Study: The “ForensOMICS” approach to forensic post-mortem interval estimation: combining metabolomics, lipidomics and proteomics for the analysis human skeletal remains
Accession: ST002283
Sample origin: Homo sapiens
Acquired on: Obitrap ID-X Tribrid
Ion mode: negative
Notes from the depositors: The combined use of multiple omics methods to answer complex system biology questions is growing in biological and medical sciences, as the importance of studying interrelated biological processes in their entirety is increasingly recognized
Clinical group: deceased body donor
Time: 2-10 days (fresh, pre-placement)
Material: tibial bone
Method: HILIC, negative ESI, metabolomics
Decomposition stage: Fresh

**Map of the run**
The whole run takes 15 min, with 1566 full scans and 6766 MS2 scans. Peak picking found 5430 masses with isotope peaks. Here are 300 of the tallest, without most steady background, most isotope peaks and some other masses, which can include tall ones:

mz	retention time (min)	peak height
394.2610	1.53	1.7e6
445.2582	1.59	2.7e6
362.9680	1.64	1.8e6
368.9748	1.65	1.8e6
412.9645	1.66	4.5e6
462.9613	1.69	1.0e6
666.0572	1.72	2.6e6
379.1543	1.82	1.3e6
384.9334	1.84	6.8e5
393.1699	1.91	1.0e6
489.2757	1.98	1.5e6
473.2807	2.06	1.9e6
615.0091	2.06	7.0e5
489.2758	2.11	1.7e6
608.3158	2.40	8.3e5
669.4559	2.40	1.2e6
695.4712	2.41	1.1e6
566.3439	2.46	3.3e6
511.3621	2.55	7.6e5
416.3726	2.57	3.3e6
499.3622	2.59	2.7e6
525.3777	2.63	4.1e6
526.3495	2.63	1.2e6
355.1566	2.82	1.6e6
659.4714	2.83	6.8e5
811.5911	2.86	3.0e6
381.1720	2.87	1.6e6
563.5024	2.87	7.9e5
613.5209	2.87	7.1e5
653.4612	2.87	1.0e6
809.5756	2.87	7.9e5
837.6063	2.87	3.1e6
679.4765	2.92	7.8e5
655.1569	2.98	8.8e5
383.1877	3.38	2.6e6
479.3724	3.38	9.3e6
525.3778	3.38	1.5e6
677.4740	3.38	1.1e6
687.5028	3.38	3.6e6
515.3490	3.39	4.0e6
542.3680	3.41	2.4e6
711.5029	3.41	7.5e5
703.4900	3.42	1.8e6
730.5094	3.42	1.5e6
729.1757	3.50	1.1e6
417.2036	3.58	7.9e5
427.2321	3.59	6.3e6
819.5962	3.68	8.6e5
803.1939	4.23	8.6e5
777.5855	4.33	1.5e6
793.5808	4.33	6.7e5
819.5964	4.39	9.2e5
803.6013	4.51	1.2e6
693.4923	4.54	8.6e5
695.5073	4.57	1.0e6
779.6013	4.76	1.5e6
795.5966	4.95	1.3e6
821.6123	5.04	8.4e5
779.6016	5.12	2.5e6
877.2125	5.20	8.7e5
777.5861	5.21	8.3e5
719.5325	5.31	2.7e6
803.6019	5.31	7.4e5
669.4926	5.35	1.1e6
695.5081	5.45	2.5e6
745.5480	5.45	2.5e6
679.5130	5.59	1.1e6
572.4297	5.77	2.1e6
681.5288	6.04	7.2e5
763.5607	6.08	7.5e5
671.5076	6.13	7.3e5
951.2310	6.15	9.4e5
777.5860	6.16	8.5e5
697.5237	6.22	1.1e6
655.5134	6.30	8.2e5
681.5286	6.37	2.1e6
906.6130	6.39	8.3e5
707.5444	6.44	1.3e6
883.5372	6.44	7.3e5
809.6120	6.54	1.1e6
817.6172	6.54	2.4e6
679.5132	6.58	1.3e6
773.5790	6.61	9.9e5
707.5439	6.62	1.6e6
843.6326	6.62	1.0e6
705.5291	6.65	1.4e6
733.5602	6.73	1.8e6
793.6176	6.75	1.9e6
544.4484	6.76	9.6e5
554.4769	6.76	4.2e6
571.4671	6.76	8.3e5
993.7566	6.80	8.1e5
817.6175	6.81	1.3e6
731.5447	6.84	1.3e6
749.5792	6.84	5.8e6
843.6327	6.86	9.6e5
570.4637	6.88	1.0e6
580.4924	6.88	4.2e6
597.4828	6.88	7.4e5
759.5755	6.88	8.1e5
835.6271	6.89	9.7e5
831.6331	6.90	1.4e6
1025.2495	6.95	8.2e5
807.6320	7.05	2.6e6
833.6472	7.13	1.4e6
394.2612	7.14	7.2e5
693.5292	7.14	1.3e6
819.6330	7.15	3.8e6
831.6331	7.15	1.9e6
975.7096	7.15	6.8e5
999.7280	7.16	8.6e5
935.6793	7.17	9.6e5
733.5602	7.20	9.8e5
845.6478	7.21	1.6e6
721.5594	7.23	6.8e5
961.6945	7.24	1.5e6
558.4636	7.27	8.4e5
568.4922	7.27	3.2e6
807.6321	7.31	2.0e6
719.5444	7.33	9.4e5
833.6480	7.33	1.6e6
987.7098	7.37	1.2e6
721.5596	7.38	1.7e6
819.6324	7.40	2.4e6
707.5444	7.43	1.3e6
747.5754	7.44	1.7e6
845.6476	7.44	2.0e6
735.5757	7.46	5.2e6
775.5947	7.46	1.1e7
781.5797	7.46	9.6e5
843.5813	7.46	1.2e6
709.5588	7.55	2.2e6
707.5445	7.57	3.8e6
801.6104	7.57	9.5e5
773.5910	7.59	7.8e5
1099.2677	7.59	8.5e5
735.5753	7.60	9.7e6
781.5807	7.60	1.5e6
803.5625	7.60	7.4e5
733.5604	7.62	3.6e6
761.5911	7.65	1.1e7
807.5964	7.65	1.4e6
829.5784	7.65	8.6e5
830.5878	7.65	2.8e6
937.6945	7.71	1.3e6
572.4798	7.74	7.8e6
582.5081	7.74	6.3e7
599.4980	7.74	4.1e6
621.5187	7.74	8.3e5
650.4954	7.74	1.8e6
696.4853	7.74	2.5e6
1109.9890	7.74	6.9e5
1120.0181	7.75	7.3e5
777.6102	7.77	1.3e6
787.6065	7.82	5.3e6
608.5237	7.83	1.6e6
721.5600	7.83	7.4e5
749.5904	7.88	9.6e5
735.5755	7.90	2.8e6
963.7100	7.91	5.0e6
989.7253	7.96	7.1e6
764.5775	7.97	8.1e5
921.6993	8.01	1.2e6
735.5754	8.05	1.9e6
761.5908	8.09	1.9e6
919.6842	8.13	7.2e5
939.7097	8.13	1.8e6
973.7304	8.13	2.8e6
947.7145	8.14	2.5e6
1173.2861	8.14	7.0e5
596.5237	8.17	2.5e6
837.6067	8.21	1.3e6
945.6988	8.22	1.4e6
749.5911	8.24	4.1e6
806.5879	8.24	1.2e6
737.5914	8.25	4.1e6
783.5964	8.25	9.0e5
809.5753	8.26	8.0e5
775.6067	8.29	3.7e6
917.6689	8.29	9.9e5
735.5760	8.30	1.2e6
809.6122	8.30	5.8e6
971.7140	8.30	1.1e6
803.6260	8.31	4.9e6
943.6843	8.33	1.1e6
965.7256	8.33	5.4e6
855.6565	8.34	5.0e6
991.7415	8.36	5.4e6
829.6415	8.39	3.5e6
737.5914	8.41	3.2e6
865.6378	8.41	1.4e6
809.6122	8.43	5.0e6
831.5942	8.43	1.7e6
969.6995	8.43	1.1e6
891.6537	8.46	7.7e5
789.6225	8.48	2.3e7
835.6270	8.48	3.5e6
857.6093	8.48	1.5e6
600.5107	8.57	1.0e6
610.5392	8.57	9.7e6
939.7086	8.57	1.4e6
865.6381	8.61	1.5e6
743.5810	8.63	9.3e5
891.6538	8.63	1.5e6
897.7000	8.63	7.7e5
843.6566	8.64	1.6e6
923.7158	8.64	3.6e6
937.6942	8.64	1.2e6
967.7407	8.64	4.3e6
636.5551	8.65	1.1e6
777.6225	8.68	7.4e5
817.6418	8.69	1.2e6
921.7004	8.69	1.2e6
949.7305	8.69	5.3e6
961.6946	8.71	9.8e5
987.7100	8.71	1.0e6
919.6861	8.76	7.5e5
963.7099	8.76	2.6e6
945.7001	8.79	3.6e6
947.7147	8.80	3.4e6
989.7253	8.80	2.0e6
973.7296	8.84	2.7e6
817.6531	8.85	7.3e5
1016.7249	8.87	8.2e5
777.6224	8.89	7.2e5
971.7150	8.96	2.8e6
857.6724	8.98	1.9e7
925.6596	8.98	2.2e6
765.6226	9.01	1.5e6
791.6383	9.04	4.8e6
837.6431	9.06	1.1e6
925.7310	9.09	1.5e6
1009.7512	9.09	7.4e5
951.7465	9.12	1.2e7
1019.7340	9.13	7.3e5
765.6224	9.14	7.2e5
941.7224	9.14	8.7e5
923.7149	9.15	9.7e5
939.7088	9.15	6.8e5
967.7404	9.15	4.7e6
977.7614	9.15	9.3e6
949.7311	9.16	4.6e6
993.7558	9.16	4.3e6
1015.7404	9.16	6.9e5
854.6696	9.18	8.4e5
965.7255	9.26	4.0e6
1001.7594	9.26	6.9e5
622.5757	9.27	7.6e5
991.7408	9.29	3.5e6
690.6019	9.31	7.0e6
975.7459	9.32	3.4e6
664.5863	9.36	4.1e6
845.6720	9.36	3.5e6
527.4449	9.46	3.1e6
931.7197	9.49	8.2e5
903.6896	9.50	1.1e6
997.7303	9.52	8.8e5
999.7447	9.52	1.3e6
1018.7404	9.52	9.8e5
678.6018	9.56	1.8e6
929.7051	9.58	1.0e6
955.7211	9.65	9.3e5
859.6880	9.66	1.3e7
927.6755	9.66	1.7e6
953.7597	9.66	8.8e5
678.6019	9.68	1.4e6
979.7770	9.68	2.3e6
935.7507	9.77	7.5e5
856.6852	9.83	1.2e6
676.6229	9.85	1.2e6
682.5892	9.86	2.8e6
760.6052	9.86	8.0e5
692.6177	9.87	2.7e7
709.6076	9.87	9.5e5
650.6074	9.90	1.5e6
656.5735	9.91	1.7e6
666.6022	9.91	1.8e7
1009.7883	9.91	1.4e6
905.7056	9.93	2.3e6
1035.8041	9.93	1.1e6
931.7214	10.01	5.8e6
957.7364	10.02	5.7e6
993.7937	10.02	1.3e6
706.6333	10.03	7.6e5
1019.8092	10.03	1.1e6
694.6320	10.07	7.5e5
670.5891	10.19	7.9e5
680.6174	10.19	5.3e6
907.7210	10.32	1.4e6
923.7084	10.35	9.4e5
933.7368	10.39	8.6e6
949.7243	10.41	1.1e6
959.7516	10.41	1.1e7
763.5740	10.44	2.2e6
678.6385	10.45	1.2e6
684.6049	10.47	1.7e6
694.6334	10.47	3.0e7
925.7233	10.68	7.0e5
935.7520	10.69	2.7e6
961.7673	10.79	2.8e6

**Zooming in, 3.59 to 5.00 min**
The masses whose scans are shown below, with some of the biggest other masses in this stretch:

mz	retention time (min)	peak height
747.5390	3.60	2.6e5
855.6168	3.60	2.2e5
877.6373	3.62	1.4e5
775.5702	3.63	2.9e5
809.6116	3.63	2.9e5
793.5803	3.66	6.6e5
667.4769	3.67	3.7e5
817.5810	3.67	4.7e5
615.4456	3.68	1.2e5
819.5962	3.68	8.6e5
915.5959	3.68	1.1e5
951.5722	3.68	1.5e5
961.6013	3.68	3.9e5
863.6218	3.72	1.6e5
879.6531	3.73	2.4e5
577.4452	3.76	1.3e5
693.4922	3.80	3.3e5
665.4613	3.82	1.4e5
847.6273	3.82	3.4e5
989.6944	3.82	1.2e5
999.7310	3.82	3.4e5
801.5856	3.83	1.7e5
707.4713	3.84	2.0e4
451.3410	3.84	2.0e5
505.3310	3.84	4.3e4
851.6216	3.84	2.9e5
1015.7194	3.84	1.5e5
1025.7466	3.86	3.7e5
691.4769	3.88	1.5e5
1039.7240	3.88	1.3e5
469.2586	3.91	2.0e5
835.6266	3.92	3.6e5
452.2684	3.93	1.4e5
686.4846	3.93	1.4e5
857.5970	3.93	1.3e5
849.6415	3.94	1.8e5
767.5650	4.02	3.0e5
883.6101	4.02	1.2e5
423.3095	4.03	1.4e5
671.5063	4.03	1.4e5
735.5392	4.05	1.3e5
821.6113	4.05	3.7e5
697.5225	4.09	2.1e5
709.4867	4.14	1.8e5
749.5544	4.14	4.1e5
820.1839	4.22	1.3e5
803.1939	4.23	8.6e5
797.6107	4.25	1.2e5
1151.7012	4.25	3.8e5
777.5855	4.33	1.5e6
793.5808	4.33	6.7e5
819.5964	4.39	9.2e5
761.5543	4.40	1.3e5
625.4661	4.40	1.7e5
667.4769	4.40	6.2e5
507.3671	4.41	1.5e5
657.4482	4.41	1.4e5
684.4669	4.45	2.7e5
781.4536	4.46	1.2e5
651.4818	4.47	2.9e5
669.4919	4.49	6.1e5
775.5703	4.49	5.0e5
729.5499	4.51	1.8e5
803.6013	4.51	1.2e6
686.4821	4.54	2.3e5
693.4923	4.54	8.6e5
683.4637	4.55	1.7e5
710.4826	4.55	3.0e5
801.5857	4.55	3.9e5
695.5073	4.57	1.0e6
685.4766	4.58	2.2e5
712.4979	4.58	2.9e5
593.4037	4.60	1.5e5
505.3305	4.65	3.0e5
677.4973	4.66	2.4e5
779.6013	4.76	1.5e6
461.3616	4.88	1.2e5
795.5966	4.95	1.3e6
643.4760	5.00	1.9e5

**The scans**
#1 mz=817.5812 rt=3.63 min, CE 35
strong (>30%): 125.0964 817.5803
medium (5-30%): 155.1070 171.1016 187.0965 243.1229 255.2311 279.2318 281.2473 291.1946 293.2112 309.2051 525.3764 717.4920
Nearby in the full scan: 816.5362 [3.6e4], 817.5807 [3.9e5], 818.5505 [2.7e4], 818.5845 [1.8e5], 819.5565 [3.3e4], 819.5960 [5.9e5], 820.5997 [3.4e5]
Ion formula probably C48H81O10-.
Annotated peaks:
125.0964 C8H13O-
155.1070 C9H15O2-
171.1016 C9H15O3-
187.0965 C9H15O4-
243.1229 C12H19O5-
255.2311 C16H31O2-
279.2318 C18H31O2-
281.2473 C18H33O2-
291.1946 C18H27O3-
293.2112 C18H29O3-
309.2051 C18H29O4-
525.3764 C30H53O7-
717.4920 C42H69O9-
817.5803 C48H81O10- precursor

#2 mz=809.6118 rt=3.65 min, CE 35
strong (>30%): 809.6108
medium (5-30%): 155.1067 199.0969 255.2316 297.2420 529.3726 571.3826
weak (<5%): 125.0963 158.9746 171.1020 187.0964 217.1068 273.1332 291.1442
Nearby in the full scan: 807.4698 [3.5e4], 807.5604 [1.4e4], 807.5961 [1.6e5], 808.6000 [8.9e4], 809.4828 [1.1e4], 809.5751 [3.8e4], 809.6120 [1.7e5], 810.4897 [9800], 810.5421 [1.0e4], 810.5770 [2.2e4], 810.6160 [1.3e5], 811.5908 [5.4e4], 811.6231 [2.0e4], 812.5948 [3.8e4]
Ion formula probably C47H85O10-. Estimated probability 0.85.
Annotated peaks:
125.0963 C8H13O-
155.1067 C9H15O2-
171.1020 C9H15O3-
187.0964 C9H15O4-
199.0969 C10H15O4-
217.1068 C10H17O5-
255.2316 C16H31O2-
273.1332 C13H21O6-
291.1442 C13H23O7-
297.2420 C18H33O3-
529.3726 C29H53O8-
571.3826 C31H55O9-
809.6108 C47H85O10- precursor

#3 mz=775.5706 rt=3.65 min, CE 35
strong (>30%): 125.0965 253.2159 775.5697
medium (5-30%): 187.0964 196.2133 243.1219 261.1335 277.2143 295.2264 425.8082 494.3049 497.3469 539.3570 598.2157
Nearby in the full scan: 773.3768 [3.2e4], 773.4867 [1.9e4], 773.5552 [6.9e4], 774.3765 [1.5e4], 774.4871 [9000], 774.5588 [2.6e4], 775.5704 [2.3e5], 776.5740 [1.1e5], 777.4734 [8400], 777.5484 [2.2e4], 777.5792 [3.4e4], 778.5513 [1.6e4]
Ion formula probably C46H79O9-.
Annotated peaks:
125.0965 C8H13O-
187.0964 C9H15O4-
243.1219 C12H19O5-
253.2159 C16H29O2-
261.1335 C12H21O6-
277.2143 C18H29O2-
295.2264 C18H31O3-
497.3469 C28H49O7-
539.3570 C30H51O8-
775.5697 C46H79O9- precursor

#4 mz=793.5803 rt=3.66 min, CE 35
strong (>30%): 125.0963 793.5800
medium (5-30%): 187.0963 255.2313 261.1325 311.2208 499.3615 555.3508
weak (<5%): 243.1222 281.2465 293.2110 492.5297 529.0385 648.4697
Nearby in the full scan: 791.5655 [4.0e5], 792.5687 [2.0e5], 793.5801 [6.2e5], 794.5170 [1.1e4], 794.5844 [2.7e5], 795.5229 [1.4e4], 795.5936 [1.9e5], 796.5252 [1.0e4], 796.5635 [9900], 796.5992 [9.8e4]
Ion formula probably C46H81O10-.
Annotated peaks:
125.0963 C8H13O-
187.0963 C9H15O4-
243.1222 C12H19O5-
255.2313 C16H31O2-
261.1325 C12H21O6-
281.2465 C18H33O2-
293.2110 C18H29O3-
311.2208 C18H31O4-
499.3615 C28H51O7-
555.3508 C30H51O9-
793.5800 C46H81O10- precursor

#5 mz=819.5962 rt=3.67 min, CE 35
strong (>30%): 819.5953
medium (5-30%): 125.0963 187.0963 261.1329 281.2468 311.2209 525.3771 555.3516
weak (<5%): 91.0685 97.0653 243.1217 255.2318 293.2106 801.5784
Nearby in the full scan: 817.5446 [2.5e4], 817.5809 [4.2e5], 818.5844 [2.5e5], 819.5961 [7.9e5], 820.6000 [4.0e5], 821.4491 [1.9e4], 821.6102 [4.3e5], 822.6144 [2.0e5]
Ion formula probably C48H83O10-.
Annotated peaks:
97.0653 C6H9O-
125.0963 C8H13O-
187.0963 C9H15O4-
243.1217 C12H19O5-
255.2318 C16H31O2-
261.1329 C12H21O6-
281.2468 C18H33O2-
293.2106 C18H29O3-
311.2209 C18H31O4-
525.3771 C30H53O7-
555.3516 C30H51O9-
801.5784 C48H81O9- loss of H2O
819.5953 C48H83O10- precursor

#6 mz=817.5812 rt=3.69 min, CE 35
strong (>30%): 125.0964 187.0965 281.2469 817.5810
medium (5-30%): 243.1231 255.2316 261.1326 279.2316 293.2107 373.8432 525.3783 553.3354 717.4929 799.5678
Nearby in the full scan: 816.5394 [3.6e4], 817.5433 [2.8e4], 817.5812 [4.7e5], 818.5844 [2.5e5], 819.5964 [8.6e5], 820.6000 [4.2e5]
Ion formula probably C48H81O10-.
Annotated peaks:
125.0964 C8H13O-
187.0965 C9H15O4-
243.1231 C12H19O5-
255.2316 C16H31O2-
261.1326 C12H21O6-
279.2316 C18H31O2-
281.2469 C18H33O2-
293.2107 C18H29O3-
525.3783 C30H53O7-
553.3354 C30H49O9-
717.4929 C42H69O9-
799.5678 C48H79O9- loss of H2O
817.5810 C48H81O10- precursor

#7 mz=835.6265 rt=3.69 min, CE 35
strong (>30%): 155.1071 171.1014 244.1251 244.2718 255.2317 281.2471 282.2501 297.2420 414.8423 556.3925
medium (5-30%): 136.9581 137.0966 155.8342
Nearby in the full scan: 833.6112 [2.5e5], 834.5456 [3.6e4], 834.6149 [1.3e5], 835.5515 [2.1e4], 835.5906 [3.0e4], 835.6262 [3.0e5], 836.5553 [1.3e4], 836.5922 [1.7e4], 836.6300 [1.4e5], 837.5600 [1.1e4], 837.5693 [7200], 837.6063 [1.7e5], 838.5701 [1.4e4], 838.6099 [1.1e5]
The ion is C49H87O10-. This scan alone may not settle the call. Estimated probability 0.93.
Annotated peaks:
137.0966 C9H13O-
155.1071 C9H15O2-
171.1014 C9H15O3-
255.2317 C16H31O2-
281.2471 C18H33O2-
297.2420 C18H33O3-

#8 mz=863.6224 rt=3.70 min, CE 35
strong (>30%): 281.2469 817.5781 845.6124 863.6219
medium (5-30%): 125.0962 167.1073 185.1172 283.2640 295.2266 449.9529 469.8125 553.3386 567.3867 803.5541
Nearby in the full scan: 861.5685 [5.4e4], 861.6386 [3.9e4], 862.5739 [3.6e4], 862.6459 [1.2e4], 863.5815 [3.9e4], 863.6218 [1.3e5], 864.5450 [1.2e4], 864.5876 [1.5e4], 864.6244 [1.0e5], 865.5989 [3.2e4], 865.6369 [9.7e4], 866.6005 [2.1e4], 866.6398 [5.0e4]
Losses from the precursor: H2O to 845.6124, C2H6O to 817.5781. Formula: undetermined. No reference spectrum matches.

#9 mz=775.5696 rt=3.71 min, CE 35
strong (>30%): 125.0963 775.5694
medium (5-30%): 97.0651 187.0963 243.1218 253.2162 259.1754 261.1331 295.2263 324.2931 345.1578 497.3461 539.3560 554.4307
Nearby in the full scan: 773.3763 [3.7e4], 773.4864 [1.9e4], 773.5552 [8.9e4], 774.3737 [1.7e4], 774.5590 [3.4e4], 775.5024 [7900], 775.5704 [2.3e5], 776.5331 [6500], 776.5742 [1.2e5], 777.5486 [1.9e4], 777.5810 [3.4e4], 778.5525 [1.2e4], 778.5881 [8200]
Ion formula probably C46H79O9-.
Annotated peaks:
97.0651 C6H9O-
125.0963 C8H13O-
187.0963 C9H15O4-
243.1218 C12H19O5-
253.2162 C16H29O2-
261.1331 C12H21O6-
295.2263 C18H31O3-
497.3461 C28H49O7-
539.3560 C30H51O8-
775.5694 C46H79O9- precursor

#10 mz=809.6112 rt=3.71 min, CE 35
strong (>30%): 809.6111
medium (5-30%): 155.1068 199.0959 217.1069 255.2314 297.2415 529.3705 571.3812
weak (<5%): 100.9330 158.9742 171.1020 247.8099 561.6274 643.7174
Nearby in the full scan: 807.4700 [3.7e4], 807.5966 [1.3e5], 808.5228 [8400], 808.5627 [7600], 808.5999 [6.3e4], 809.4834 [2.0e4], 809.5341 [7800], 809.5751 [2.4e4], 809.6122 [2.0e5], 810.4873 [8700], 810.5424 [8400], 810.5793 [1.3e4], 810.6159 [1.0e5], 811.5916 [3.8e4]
Ion formula probably C47H85O10-. Estimated probability 0.85.
Annotated peaks:
155.1068 C9H15O2-
171.1020 C9H15O3-
199.0959 C10H15O4-
217.1069 C10H17O5-
255.2314 C16H31O2-
297.2415 C18H33O3-
529.3705 C29H53O8-
561.6274 C40H81-
571.3812 C31H55O9-
809.6111 C47H85O10- precursor

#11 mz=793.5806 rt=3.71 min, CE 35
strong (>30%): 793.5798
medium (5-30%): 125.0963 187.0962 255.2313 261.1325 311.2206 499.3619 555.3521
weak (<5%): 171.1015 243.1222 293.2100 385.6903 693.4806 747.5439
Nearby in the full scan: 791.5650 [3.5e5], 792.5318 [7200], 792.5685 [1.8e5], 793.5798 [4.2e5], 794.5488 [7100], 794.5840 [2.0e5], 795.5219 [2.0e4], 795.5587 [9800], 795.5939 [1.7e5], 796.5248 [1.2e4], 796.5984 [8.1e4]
Ion formula probably C46H81O10-.
Annotated peaks:
125.0963 C8H13O-
171.1015 C9H15O3-
187.0962 C9H15O4-
243.1222 C12H19O5-
255.2313 C16H31O2-
261.1325 C12H21O6-
293.2100 C18H29O3-
311.2206 C18H31O4-
499.3619 C28H51O7-
555.3521 C30H51O9-
747.5439 C44H75O9- loss of C2H6O
793.5798 C46H81O10- precursor

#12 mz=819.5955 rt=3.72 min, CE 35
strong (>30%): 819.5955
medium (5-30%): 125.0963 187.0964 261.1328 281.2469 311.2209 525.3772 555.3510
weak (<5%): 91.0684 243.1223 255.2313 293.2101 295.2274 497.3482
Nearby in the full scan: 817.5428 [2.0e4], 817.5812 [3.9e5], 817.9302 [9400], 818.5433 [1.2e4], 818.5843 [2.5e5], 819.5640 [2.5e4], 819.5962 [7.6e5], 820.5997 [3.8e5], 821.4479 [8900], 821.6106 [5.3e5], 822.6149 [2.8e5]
Ion formula probably C48H83O10-.
Annotated peaks:
125.0963 C8H13O-
187.0964 C9H15O4-
243.1223 C12H19O5-
255.2313 C16H31O2-
261.1328 C12H21O6-
281.2469 C18H33O2-
293.2101 C18H29O3-
295.2274 C18H31O3-
311.2209 C18H31O4-
497.3482 C28H49O7-
525.3772 C30H53O7-
555.3510 C30H51O9-
819.5955 C48H83O10- precursor

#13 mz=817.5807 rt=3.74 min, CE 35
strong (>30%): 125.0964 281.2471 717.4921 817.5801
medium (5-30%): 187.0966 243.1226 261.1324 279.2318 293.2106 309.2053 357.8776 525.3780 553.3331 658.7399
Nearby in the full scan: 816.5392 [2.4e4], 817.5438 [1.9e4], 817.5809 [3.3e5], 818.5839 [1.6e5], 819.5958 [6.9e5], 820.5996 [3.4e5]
Ion formula probably C48H81O10-.
Annotated peaks:
125.0964 C8H13O-
187.0966 C9H15O4-
243.1226 C12H19O5-
261.1324 C12H21O6-
279.2318 C18H31O2-
281.2471 C18H33O2-
293.2106 C18H29O3-
309.2053 C18H29O4-
525.3780 C30H53O7-
553.3331 C30H49O9-
717.4921 C42H69O9-
817.5801 C48H81O10- precursor

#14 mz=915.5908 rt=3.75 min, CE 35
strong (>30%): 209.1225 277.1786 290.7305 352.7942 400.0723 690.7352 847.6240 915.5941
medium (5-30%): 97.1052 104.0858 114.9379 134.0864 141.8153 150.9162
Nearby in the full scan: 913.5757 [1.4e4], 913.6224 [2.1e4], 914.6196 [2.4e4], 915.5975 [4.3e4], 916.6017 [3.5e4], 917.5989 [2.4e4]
Ion formula probably C56H83O10-. Another ion of the same compound would help confirm this. Much of the strong signal is not assigned to this ion.

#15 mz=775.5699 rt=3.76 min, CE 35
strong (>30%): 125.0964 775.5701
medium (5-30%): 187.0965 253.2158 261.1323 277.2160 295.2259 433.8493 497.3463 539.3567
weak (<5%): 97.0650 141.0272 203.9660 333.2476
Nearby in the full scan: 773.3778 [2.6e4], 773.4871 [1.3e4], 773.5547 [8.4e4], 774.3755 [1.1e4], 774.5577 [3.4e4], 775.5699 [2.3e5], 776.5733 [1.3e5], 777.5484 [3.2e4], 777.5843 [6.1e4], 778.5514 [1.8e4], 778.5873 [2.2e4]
Ion formula probably C46H79O9-.
Annotated peaks:
97.0650 C6H9O-
125.0964 C8H13O-
187.0965 C9H15O4-
253.2158 C16H29O2-
261.1323 C12H21O6-
277.2160 C18H29O2-
295.2259 C18H31O3-
497.3463 C28H49O7-
539.3567 C30H51O8-
775.5701 C46H79O9- precursor

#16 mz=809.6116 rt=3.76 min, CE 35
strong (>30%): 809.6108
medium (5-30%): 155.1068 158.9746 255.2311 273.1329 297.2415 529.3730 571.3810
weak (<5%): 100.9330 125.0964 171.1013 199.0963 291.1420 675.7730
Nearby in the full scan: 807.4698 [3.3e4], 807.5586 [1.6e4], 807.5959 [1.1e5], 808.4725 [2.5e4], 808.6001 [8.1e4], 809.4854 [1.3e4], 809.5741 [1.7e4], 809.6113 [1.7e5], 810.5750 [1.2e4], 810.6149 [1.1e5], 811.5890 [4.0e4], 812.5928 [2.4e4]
Ion formula probably C47H85O10-. Estimated probability 0.85.
Annotated peaks:
125.0964 C8H13O-
155.1068 C9H15O2-
171.1013 C9H15O3-
199.0963 C10H15O4-
255.2311 C16H31O2-
273.1329 C13H21O6-
291.1420 C13H23O7-
297.2415 C18H33O3-
529.3730 C29H53O8-
571.3810 C31H55O9-
809.6108 C47H85O10- precursor

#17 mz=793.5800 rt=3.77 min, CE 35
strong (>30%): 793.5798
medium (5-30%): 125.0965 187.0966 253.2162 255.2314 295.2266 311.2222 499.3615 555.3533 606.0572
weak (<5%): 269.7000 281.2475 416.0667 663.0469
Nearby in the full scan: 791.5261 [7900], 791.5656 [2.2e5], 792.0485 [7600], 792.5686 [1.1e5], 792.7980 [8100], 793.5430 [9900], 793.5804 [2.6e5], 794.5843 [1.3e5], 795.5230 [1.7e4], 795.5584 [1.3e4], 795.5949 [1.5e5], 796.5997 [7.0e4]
Ion formula probably C46H81O10-.
Annotated peaks:
125.0965 C8H13O-
187.0966 C9H15O4-
253.2162 C16H29O2-
255.2314 C16H31O2-
281.2475 C18H33O2-
295.2266 C18H31O3-
311.2222 C18H31O4-
499.3615 C28H51O7-
555.3533 C30H51O9-
793.5798 C46H81O10- precursor

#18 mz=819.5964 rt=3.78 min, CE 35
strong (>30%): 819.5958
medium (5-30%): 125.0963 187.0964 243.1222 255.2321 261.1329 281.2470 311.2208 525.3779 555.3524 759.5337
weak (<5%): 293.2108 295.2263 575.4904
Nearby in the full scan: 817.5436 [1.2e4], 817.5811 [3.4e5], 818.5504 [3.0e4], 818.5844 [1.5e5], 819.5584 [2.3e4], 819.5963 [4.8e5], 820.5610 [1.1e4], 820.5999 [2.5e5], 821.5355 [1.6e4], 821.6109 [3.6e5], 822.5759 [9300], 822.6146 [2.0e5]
Ion formula probably C48H83O10-.
Annotated peaks:
125.0963 C8H13O-
187.0964 C9H15O4-
243.1222 C12H19O5-
255.2321 C16H31O2-
261.1329 C12H21O6-
281.2470 C18H33O2-
293.2108 C18H29O3-
295.2263 C18H31O3-
311.2208 C18H31O4-
525.3779 C30H53O7-
555.3524 C30H51O9-
575.4904 C33H67O7-
759.5337 C45H75O9- loss of C3H8O
819.5958 C48H83O10- precursor

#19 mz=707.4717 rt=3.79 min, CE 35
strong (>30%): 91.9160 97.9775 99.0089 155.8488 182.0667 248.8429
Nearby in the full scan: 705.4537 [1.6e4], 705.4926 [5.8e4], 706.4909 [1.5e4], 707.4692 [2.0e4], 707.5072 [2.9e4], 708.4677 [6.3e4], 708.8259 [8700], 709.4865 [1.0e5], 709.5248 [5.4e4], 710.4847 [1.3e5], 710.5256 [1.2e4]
Ion formula probably C40H67O10-. This scan alone may not settle the call. Much of the strong signal is not assigned to this ion. The spectrum may be mixed.

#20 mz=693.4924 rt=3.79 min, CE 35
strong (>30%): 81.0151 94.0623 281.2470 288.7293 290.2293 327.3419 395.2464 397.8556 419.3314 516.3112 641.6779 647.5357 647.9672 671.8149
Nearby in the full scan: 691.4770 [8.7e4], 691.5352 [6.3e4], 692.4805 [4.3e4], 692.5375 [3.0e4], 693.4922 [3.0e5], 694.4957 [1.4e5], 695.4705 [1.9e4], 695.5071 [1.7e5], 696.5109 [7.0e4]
Ion formula probably C38H68F3O7-. Another ion of the same compound would help confirm this. Much of the strong signal is not assigned to this ion.

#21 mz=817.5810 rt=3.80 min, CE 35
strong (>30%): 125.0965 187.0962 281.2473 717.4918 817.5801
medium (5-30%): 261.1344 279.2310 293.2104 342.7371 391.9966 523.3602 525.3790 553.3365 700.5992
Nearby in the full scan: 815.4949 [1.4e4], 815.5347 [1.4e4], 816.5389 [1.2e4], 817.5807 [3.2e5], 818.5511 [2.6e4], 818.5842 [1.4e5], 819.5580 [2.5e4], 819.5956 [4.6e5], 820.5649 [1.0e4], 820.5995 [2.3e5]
Ion formula probably C48H81O10-.
Annotated peaks:
125.0965 C8H13O-
187.0962 C9H15O4-
261.1344 C12H21O6-
279.2310 C18H31O2-
281.2473 C18H33O2-
293.2104 C18H29O3-
523.3602 C30H51O7-
525.3790 C30H53O7-
553.3365 C30H49O9-
717.4918 C42H69O9-
817.5801 C48H81O10- precursor

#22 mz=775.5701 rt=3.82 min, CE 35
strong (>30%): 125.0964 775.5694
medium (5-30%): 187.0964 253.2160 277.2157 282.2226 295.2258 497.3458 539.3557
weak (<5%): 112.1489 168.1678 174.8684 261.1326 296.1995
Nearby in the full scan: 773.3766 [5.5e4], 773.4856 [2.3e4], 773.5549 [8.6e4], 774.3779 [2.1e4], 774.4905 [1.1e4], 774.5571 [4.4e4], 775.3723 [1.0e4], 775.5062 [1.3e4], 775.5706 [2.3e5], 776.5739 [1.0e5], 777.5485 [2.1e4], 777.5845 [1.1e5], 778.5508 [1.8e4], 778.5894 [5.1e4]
Ion formula probably C46H79O9-. Estimated probability 0.81.
Annotated peaks:
125.0964 C8H13O-
187.0964 C9H15O4-
253.2160 C16H29O2-
261.1326 C12H21O6-
277.2157 C18H29O2-
295.2258 C18H31O3-
497.3458 C28H49O7-
539.3557 C30H51O8-
775.5694 C46H79O9- precursor

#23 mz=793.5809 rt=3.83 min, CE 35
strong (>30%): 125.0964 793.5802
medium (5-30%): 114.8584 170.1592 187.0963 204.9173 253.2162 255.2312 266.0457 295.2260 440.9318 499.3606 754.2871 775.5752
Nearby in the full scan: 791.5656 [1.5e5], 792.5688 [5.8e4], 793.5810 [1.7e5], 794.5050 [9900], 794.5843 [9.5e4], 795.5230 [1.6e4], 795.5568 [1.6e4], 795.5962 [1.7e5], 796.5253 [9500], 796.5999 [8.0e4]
Ion formula probably C46H81O10-.
Annotated peaks:
125.0964 C8H13O-
187.0963 C9H15O4-
253.2162 C16H29O2-
255.2312 C16H31O2-
295.2260 C18H31O3-
499.3606 C28H51O7-
775.5752 C46H79O9- loss of H2O
793.5802 C46H81O10- precursor

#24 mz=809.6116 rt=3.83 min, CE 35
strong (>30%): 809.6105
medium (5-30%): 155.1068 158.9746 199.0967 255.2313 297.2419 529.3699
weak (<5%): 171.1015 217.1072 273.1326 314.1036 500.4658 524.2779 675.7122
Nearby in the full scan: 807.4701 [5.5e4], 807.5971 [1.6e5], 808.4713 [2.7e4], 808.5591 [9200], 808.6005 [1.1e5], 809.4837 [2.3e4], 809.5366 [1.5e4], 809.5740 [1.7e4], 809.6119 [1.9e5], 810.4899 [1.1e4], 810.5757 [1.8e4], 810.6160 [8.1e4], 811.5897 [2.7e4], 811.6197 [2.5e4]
Ion formula probably C47H85O10-. Estimated probability 0.85.
Annotated peaks:
155.1068 C9H15O2-
171.1015 C9H15O3-
199.0967 C10H15O4-
217.1072 C10H17O5-
255.2313 C16H31O2-
273.1326 C13H21O6-
297.2419 C18H33O3-
529.3699 C29H53O8-
809.6105 C47H85O10- precursor

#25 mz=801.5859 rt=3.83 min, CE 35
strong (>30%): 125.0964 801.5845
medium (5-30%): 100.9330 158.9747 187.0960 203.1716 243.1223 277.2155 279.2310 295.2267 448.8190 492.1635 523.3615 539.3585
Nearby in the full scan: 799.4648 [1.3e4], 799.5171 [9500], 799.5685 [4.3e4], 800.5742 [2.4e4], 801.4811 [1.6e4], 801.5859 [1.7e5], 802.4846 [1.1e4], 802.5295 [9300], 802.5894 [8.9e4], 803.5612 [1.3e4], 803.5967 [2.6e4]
Ion formula probably C48H81O9-.
Annotated peaks:
125.0964 C8H13O-
187.0960 C9H15O4-
243.1223 C12H19O5-
277.2155 C18H29O2-
279.2310 C18H31O2-
295.2267 C18H31O3-
523.3615 C30H51O7-
539.3585 C30H51O8-
801.5845 C48H81O9- precursor

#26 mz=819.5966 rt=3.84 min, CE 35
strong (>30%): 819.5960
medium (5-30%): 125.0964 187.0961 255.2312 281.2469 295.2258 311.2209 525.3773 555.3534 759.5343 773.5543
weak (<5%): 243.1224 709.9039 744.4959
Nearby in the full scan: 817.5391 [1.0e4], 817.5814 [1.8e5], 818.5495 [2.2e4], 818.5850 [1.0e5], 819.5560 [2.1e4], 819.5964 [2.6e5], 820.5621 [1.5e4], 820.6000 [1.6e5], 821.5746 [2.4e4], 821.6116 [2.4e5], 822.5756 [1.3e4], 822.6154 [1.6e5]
Ion formula probably C48H83O10-.
Annotated peaks:
125.0964 C8H13O-
187.0961 C9H15O4-
243.1224 C12H19O5-
255.2312 C16H31O2-
281.2469 C18H33O2-
295.2258 C18H31O3-
311.2209 C18H31O4-
525.3773 C30H53O7-
555.3534 C30H51O9-
759.5343 C45H75O9- loss of C3H8O
773.5543 C46H77O9- loss of C2H6O
819.5960 C48H83O10- precursor

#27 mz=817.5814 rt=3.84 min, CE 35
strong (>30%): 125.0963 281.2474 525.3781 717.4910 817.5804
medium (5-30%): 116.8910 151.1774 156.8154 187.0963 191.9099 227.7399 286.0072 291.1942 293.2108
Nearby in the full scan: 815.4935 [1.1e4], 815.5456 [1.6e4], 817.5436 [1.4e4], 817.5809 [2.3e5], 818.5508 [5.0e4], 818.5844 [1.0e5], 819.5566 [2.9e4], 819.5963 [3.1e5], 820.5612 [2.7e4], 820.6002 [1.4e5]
The ion is C48H81O10-. This scan alone may not settle the call. Estimated probability 0.94.
Annotated peaks:
125.0963 C8H13O-
187.0963 C9H15O4-
281.2474 C18H33O2-
291.1942 C18H27O3-
293.2108 C18H29O3-
525.3781 C30H53O7-
717.4910 C42H69O9-
817.5804 C48H81O10- precursor

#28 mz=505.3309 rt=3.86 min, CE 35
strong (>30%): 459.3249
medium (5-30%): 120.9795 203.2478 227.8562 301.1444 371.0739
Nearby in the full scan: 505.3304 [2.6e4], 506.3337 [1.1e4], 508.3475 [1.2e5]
Ion formula probably C33H45O4-. This scan alone may not settle the call. Estimated probability 0.71.
Annotated peaks:
301.1444 C18H21O4-
459.3249 C32H43O2- loss of CH2O2

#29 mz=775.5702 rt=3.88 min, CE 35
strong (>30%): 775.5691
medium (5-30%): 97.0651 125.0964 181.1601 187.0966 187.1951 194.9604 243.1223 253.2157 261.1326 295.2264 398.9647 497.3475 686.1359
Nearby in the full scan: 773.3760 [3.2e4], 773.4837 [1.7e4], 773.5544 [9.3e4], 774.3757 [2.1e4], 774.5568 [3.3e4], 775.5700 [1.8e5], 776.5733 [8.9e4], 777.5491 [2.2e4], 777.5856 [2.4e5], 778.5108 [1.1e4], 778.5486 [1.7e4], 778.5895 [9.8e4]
Ion formula probably C46H79O9-.
Annotated peaks:
97.0651 C6H9O-
125.0964 C8H13O-
181.1601 C12H21O-
187.0966 C9H15O4-
243.1223 C12H19O5-
253.2157 C16H29O2-
261.1326 C12H21O6-
295.2264 C18H31O3-
497.3475 C28H49O7-
775.5691 C46H79O9- precursor

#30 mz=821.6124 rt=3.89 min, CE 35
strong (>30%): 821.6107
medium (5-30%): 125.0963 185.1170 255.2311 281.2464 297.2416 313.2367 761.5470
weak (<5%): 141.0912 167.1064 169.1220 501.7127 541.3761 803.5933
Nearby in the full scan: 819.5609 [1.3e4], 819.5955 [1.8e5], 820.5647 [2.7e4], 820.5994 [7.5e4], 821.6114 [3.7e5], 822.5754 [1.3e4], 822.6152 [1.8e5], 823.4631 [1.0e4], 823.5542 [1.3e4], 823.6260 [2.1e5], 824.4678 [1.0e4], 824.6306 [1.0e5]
Likely formula C48H86O10 ([M-H]-, ion C48H85O10-). This scan alone may not settle the call. Estimated probability 0.86.
Annotated peaks:
125.0963 C8H13O-
141.0912 C8H13O2-
167.1064 C10H15O2-
169.1220 C10H17O2-
185.1170 C10H17O3-
255.2311 C16H31O2-
281.2464 C18H33O2-
297.2416 C18H33O3-
313.2367 C18H33O4-
541.3761 C30H53O8-
761.5470 C45H77O9- loss of C3H8O
803.5933 C48H83O9- loss of H2O
821.6107 C48H85O10- precursor

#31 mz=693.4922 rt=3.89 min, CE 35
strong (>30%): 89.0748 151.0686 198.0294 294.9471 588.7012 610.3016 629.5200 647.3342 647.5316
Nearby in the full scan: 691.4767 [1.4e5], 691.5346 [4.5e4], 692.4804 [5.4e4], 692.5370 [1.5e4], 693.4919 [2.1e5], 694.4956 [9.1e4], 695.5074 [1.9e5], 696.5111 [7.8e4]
Ion formula probably C38H68F3O7-. Another ion of the same compound would help confirm this. Much of the strong signal is not assigned to this ion.

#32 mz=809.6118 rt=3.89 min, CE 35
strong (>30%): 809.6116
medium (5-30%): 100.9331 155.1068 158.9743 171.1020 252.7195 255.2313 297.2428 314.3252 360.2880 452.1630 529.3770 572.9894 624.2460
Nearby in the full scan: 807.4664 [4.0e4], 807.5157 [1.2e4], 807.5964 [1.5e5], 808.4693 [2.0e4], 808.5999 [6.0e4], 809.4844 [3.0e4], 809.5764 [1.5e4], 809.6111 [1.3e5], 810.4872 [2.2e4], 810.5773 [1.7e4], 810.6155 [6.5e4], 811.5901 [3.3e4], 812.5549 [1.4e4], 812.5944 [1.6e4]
Ion formula probably C47H85O10-. This scan alone may not settle the call.

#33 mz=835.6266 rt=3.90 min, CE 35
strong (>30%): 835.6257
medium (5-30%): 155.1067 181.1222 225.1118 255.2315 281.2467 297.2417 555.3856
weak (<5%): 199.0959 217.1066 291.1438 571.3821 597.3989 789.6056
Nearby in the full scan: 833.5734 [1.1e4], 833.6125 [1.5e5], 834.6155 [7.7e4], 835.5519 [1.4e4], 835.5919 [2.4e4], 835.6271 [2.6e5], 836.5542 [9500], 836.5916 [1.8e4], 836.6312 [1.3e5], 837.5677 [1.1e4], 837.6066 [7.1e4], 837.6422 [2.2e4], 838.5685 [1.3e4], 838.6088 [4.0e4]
The ion is C49H87O10-. Estimated probability 0.95.
Annotated peaks:
155.1067 C9H15O2-
181.1222 C11H17O2-
199.0959 C10H15O4-
217.1066 C10H17O5-
225.1118 C12H17O4-
255.2315 C16H31O2-
281.2467 C18H33O2-
291.1438 C13H23O7-
297.2417 C18H33O3-
555.3856 C31H55O8-
571.3821 C31H55O9-
597.3989 C33H57O9-
835.6257 C49H87O10- precursor

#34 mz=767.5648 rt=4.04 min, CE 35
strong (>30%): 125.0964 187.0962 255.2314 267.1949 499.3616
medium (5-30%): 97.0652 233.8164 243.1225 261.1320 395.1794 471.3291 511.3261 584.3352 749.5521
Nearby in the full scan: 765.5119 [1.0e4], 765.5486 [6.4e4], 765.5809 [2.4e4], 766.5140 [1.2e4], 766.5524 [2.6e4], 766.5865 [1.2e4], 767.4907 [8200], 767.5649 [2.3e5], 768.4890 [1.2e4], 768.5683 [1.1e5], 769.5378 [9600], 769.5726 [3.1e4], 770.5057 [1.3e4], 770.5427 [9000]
The ion is C44H79O10-. Estimated probability 0.99.
Annotated peaks:
97.0652 C6H9O-
125.0964 C8H13O-
187.0962 C9H15O4-
243.1225 C12H19O5-
255.2314 C16H31O2-
261.1320 C12H21O6-
267.1949 C16H27O3-
471.3291 C26H47O7-
499.3616 C28H51O7-
511.3261 C28H47O8-
749.5521 C44H77O9- loss of H2O

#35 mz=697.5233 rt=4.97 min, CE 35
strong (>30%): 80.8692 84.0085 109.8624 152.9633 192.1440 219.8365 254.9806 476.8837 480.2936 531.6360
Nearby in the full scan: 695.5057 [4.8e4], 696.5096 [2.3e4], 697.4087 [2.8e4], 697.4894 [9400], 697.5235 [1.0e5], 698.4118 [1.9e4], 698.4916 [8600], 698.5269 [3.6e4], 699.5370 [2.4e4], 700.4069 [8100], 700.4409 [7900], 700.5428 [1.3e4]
Likely inorganic or metal-containing ion. Estimated probability 0.65.

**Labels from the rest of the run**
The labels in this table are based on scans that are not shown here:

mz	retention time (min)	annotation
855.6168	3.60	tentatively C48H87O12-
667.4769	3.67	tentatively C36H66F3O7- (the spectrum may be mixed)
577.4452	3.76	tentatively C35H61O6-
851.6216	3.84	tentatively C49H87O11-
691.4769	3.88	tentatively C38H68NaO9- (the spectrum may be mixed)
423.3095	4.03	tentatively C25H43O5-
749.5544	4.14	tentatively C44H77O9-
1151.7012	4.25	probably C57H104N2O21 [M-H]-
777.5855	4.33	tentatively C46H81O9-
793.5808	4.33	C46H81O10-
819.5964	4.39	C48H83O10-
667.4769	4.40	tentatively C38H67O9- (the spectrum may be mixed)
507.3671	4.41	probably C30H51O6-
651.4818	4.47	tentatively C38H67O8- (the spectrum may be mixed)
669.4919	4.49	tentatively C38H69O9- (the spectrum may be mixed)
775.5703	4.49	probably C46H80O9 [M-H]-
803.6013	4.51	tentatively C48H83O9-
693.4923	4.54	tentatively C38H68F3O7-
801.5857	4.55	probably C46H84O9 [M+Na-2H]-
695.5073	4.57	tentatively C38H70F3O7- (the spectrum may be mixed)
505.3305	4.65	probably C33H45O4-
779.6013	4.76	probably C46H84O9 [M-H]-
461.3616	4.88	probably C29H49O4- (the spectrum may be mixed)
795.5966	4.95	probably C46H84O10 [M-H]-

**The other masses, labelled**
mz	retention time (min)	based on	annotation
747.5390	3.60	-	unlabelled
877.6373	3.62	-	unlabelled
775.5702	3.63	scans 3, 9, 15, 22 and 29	tentatively C46H79O9-
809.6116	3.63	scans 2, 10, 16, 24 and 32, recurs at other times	tentatively C47H85O10- (perhaps background, or a peak's tail)
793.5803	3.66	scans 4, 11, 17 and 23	tentatively C46H81O10-
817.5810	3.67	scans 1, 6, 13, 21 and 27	tentatively C48H81O10-
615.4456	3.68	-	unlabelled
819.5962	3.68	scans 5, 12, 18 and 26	tentatively C48H83O10-
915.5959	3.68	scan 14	tentatively C56H83O10- (the spectrum may be mixed), which with 961.6013 and 951.5722 fits [M-H]- of C56H84O10
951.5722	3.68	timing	probably [M+Cl]- of the molecule that gives 915.5959 (tentatively C56H84O10)
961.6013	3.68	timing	probably [M+HCOO]- of the molecule that gives 915.5959 (tentatively C56H84O10)
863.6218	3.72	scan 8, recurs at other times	unlabelled (perhaps background, or a peak's tail)
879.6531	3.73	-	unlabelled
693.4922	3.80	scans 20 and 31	tentatively C38H68F3O7- (the spectrum may be mixed)
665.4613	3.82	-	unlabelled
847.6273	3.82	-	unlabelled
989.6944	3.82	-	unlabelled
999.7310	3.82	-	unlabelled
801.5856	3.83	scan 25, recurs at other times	tentatively C48H81O9- (perhaps background, or a peak's tail)
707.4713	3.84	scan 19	tentatively C40H67O10- (the spectrum may be mixed)
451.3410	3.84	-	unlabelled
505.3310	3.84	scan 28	tentatively C33H45O4-
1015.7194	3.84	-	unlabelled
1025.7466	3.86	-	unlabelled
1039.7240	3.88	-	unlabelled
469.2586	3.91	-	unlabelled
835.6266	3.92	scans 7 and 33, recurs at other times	probably C49H87O10- (perhaps background, or a peak's tail)
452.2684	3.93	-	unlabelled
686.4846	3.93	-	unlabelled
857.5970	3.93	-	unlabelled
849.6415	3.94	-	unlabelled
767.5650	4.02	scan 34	C44H79O10-
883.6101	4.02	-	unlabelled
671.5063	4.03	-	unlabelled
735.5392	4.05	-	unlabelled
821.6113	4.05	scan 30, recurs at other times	probably C48H86O10 [M-H]- (perhaps background, or a peak's tail)
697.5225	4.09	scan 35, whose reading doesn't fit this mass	unlabelled
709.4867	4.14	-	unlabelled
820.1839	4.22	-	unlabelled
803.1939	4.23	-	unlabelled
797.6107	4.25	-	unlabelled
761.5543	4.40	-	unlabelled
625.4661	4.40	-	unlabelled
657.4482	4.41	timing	probably [M+Cl]- of the molecule that gives 667.4769 (tentatively C37H66O7)
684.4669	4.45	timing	probably [M+NO3]- of the molecule that gives 667.4769 (tentatively C37H66O7)
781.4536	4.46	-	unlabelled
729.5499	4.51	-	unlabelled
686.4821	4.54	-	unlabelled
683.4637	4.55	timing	probably [M+Cl]- of the molecule that gives 693.4923 (tentatively C37H67F3O5)
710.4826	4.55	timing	probably [M+NO3]- of the molecule that gives 693.4923 (tentatively C37H67F3O5)
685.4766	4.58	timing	probably [M+Cl]- of the molecule that gives 695.5073 (tentatively C37H69F3O5)
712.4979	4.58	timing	probably [M+NO3]- of the molecule that gives 695.5073 (tentatively C37H69F3O5)
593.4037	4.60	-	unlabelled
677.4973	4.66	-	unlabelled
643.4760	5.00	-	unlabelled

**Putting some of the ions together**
- At 3.68 min, 3 masses probably come from one molecule, C56H84O10: 915.5959 [M-H]-, 961.6013 [M+HCOO]- and 951.5722 [M+Cl]-.
- At 4.40 min, 3 masses probably come from one molecule, C37H66O7: 667.4769 [M+HCOO]-, 657.4482 [M+Cl]- and 684.4669 [M+NO3]-.
- At 4.54 min, 3 masses probably come from one molecule, C37H67F3O5: 693.4923 [M+HCOO]-, 683.4637 [M+Cl]- and 710.4826 [M+NO3]-.
- At 4.57 min, 3 masses probably come from one molecule, C37H69F3O5: 695.5073 [M+HCOO]-, 685.4766 [M+Cl]- and 712.4979 [M+NO3]-.